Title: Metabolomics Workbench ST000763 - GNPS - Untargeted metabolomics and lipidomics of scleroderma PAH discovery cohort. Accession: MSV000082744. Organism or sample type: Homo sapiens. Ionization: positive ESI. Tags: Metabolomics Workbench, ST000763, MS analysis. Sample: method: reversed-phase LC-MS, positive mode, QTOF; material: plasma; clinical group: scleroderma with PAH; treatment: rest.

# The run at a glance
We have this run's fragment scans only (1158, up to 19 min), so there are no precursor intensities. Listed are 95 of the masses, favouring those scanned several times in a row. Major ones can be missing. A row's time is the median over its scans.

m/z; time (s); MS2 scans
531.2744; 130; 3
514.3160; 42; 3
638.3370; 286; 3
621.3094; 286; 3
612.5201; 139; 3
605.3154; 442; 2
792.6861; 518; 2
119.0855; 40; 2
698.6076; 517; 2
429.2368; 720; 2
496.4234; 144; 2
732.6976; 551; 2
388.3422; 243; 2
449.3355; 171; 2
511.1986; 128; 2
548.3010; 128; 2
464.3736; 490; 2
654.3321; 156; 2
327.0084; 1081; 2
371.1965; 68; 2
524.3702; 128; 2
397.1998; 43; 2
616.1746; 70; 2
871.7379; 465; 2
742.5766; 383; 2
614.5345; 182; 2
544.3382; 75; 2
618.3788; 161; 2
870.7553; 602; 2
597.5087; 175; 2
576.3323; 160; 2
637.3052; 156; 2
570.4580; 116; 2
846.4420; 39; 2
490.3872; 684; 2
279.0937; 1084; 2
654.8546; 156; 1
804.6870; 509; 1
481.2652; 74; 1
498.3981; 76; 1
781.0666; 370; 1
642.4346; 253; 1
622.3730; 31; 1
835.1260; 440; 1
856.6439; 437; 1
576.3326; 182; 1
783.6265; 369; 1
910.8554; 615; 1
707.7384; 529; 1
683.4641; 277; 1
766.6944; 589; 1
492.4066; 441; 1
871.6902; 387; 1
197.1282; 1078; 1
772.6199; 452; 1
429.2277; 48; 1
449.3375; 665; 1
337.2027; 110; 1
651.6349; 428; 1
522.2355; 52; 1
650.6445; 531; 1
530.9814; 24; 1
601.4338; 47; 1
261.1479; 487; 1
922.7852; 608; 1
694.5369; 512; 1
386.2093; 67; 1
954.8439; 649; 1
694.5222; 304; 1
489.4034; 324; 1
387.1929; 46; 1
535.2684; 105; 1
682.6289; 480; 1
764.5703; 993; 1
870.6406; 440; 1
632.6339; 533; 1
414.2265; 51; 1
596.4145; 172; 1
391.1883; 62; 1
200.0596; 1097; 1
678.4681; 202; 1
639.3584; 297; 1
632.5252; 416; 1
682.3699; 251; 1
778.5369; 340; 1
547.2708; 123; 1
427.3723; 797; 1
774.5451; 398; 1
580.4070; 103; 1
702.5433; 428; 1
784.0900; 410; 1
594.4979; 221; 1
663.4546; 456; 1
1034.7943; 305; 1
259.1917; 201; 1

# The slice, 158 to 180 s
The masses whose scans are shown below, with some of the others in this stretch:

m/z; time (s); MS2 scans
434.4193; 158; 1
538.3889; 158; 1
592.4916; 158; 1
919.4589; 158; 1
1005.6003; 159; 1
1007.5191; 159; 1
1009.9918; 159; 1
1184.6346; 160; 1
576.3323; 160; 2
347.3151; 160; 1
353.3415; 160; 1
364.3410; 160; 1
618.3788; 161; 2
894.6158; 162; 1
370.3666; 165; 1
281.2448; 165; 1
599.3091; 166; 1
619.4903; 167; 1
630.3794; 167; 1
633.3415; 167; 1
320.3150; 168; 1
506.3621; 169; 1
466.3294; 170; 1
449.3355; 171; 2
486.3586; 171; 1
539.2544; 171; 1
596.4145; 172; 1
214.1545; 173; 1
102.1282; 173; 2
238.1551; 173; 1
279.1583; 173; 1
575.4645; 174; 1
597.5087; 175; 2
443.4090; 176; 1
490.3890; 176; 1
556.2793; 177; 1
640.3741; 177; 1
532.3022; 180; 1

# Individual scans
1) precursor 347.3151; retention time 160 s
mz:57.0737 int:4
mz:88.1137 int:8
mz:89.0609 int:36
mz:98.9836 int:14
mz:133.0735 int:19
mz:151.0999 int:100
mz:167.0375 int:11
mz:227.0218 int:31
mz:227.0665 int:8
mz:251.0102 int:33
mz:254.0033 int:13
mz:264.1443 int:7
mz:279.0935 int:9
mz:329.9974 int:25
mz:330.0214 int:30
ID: The ion is C20H43O4+. A better scan would help confirm this.

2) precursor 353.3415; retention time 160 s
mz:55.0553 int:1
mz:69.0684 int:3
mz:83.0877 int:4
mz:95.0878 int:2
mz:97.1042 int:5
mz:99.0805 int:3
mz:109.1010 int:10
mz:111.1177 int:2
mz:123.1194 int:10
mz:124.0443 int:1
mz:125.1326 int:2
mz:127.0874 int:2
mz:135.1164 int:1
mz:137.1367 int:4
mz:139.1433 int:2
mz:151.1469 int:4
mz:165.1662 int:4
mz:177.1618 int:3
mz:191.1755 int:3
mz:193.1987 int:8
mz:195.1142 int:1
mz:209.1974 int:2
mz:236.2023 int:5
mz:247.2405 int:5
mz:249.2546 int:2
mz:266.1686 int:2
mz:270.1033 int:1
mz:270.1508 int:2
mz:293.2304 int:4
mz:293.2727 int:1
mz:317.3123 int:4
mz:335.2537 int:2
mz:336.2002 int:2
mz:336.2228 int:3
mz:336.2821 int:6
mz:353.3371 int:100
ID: Fragments with one fitting formula: 135.1164 C10H15+, 127.0874 C6H11N2O+, 125.1326 C9H17+, 111.1177 C8H15+, 109.1010 C8H13+, 55.0553 C4H7+.

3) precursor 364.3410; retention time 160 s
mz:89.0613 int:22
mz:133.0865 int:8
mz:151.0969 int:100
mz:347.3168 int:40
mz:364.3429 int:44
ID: Likely 2-[2-(2-tetradecoxyethoxy)ethoxy]ethanol, CCCCCCCCCCCCCCOCCOCCOCCO or a close isomer (C20H42O4, [M+NH4]+). Estimated probability 0.72. Class: Organooxygen compounds.
Assigned peaks:
364.3429: C20H46NO4+ precursor
347.3168: C20H43O4+
151.0969: C6H15O4+

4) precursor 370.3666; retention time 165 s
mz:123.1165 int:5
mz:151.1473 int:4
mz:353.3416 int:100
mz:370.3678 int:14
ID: C23H48NO2+; most likely C23H44O2 as [M+NH4]+. No structure assigned. Estimated probability 0.74.
Assigned peaks:
370.3678: C23H48NO2+ precursor
353.3416: C23H45O2+
151.1473: C11H19+
123.1165: C9H15+

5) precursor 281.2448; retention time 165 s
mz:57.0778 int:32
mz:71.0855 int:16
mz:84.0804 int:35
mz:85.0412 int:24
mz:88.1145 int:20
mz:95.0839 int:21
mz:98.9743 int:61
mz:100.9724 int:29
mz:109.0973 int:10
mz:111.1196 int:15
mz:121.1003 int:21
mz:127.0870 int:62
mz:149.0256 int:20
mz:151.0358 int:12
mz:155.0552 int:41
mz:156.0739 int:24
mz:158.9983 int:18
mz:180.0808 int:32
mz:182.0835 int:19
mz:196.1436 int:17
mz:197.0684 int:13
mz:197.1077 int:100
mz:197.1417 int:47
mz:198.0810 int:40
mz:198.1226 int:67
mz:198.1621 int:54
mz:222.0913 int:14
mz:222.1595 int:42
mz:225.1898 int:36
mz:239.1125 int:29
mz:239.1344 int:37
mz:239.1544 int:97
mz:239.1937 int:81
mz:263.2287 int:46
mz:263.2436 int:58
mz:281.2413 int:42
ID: Fragments with one fitting formula: 71.0855 C5H11+.

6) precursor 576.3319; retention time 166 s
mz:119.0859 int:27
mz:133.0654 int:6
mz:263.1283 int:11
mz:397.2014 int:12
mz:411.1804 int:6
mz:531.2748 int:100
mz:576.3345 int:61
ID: Mass differences fit C2H7N to 531.2748. Formula candidates: C35H46NO6+ 0.55; C28H51NO9P+ 0.17. If C35H46NO6+: fragments: 531.2748 C33H39O6+, 411.1804 C24H27O6+, 397.2014 C24H29O5+, 263.1283 C15H19O4+, 133.0654 C9H9O+, 119.0859 C9H11+.

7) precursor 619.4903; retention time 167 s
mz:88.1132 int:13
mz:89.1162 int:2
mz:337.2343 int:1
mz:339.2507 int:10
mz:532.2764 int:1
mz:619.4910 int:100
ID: Best ion formula, uncertain: C36H68NaO6+. This ion alone may not settle the call.

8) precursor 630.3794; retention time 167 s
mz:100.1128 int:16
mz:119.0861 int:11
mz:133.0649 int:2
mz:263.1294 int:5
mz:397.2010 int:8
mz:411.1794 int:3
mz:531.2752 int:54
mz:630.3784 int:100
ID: Fragments with one fitting formula: 119.0861 C9H11+, 100.1128 C6H14N+. Formula candidates: C39H52NO6+ 0.24.

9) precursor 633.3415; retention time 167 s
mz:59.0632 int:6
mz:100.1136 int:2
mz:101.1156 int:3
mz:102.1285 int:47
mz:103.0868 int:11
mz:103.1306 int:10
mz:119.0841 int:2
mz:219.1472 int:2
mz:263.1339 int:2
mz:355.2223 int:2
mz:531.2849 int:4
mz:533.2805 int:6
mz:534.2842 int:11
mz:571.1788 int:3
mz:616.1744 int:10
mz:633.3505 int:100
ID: Fragments with one fitting formula: 103.0868 C4H11N2O+, 102.1285 C6H16N+.

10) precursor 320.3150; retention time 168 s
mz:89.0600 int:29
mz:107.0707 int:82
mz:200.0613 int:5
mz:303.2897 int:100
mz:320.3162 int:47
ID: [M+NH4]+ of C18H38O3; a weak lead is 2-(2-tetradecoxyethoxy)ethanol, CCCCCCCCCCCCCCOCCOCCO or something close to it. Estimated probability 0.62.
Assigned peaks:
320.3162: C18H42NO3+ precursor
303.2897: C18H39O3+
107.0707: C4H11O3+

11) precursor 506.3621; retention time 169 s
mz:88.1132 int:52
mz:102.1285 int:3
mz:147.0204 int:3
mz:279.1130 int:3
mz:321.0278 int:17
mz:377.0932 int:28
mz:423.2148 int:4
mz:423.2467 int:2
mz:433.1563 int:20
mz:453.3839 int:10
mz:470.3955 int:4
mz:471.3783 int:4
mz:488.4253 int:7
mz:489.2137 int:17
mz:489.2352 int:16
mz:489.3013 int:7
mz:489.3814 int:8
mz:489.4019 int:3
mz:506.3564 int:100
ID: Fragments with one fitting formula: 102.1285 C6H16N+, 88.1132 C5H14N+.

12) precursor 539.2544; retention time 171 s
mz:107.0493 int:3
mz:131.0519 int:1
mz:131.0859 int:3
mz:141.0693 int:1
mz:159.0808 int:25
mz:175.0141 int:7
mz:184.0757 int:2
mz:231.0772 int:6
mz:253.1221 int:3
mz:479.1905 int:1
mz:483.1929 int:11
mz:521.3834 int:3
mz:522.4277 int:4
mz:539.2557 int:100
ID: Mass differences fit C4H8 to 483.1929. Fragments with one fitting formula: 141.0693 C11H9+, 131.0859 C10H11+.

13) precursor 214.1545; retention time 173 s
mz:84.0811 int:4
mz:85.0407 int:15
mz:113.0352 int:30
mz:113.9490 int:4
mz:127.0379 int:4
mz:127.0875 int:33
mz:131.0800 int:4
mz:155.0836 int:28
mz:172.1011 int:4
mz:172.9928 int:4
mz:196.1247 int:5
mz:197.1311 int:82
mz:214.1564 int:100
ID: Best ion formula, uncertain: C10H20N3O2+. A better scan would help confirm this.

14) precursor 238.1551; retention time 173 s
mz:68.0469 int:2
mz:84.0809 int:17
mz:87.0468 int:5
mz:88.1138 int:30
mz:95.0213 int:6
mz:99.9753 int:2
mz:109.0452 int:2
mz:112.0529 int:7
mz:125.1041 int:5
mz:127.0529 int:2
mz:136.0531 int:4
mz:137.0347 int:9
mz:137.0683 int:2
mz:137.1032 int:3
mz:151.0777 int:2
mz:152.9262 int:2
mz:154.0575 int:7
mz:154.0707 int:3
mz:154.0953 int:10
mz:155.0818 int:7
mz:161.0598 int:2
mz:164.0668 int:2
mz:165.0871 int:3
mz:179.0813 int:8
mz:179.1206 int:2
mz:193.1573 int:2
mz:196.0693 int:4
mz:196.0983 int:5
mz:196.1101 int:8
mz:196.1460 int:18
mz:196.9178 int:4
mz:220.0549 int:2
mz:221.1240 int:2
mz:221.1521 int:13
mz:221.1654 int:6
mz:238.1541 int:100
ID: Best ion formula, uncertain: C12H20N3O2+. A better scan would help confirm this.

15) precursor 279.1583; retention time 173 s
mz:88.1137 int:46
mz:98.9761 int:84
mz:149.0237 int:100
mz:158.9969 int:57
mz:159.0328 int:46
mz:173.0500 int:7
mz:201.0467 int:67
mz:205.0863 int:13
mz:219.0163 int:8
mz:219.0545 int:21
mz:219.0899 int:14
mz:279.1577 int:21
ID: Likely calcium adduct ion: CaC10H27N2O4+. Estimated probability 0.73.

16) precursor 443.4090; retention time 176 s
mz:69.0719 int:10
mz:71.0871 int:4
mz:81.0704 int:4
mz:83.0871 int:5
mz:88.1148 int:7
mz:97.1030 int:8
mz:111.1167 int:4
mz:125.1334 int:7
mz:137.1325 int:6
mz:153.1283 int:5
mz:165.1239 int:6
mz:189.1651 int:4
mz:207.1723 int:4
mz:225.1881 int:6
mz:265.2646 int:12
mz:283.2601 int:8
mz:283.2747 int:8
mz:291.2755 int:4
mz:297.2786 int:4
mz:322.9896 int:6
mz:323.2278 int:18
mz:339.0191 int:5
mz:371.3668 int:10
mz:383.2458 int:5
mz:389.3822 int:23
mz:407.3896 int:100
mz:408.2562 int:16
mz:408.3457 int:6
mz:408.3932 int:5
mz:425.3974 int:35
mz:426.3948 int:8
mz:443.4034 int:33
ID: The ion is C27H55O4+. Estimated probability 0.94.
Assigned peaks:
425.3974: C27H53O3+
407.3896: C27H51O2+
371.3668: C27H47+
297.2786: C19H37O2+
189.1651: C14H21+
153.1283: C10H17O+
137.1325: C10H17+
125.1334: C9H17+
111.1167: C8H15+
81.0704: C6H9+

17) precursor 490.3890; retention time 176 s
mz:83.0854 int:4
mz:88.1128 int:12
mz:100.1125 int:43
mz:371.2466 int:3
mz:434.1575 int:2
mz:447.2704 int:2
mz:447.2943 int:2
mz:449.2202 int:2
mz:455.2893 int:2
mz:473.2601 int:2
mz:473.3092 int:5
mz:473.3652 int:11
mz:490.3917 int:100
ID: Best ion formula, uncertain: C30H52NO4+. A better scan would help confirm this. Estimated probability 0.87.
Assigned peaks:
490.3917: C30H52NO4+ precursor
473.3652: C30H49O4+
100.1125: C6H14N+
88.1128: C5H14N+
83.0854: C6H11+

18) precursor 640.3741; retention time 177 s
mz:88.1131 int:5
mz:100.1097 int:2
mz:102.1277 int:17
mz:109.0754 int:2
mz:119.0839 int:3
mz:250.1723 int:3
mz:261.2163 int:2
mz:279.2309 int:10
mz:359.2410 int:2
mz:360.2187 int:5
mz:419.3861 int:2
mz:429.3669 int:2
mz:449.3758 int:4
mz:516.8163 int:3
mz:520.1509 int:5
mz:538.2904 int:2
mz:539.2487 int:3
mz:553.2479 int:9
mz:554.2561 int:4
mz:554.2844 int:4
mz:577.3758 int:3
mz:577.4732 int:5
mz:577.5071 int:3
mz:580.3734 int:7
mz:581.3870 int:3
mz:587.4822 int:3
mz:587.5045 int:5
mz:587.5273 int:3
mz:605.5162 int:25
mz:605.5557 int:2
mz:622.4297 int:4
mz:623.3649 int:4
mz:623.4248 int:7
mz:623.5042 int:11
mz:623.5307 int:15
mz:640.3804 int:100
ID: Fragments with one fitting formula: 102.1277 C6H16N+, 88.1131 C5H14N+.

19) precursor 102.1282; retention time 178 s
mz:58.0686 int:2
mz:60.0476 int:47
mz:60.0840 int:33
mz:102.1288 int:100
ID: Best ion formula, uncertain: C6H16N+.

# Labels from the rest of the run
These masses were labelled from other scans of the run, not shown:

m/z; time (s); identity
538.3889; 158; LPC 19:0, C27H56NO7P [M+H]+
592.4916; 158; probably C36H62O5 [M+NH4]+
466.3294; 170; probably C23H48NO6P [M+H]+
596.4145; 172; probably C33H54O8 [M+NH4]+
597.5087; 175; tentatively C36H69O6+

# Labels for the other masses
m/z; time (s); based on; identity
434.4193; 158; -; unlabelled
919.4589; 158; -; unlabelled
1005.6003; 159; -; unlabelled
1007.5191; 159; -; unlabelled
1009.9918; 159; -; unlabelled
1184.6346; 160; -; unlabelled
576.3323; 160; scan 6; unlabelled
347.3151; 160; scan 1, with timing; probably [M+H]+ of the molecule that gives 364.3410 (likely 2-[2-(2-tetradecoxyethoxy)ethoxy]ethanol or an isomer), usually a lab contaminant
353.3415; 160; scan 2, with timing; probably [M+H]+ of the molecule that gives 370.3666 (C23H44O2)
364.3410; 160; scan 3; likely 2-[2-(2-tetradecoxyethoxy)ethoxy]ethanol or an isomer, C20H42O4 [M+NH4]+, usually a lab contaminant
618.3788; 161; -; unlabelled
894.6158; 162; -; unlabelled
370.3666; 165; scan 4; probably C23H44O2 [M+NH4]+
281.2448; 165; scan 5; unlabelled
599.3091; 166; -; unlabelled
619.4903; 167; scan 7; tentatively C36H68NaO6+
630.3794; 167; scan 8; unlabelled
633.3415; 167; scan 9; unlabelled
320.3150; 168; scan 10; tentatively 2-(2-tetradecoxyethoxy)ethanol or an isomer, C18H38O3 [M+NH4]+, usually a lab contaminant
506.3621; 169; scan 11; unlabelled
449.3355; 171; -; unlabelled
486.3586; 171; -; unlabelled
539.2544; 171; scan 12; unlabelled
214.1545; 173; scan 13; tentatively C10H20N3O2+
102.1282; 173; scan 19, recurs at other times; tentatively C6H16N+ (perhaps background, or a peak's tail)
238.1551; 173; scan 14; tentatively C12H20N3O2+
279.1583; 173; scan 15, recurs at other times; probably a calcium adduct ion (perhaps background, or a peak's tail)
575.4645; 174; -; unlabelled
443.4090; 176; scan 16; C27H55O4+
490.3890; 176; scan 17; tentatively C30H52NO4+
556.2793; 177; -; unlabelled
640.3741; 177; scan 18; unlabelled
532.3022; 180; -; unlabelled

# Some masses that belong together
- At 160 s, 2 masses probably come from one molecule, likely 2-[2-(2-tetradecoxyethoxy)ethoxy]ethanol or an isomer (C20H42O4), usually a lab contaminant: 364.3410 [M+NH4]+ and 347.3151 [M+H]+.
- At 165 s, 2 masses probably come from one molecule, C23H44O2: 370.3666 [M+NH4]+ and 353.3415 [M+H]+.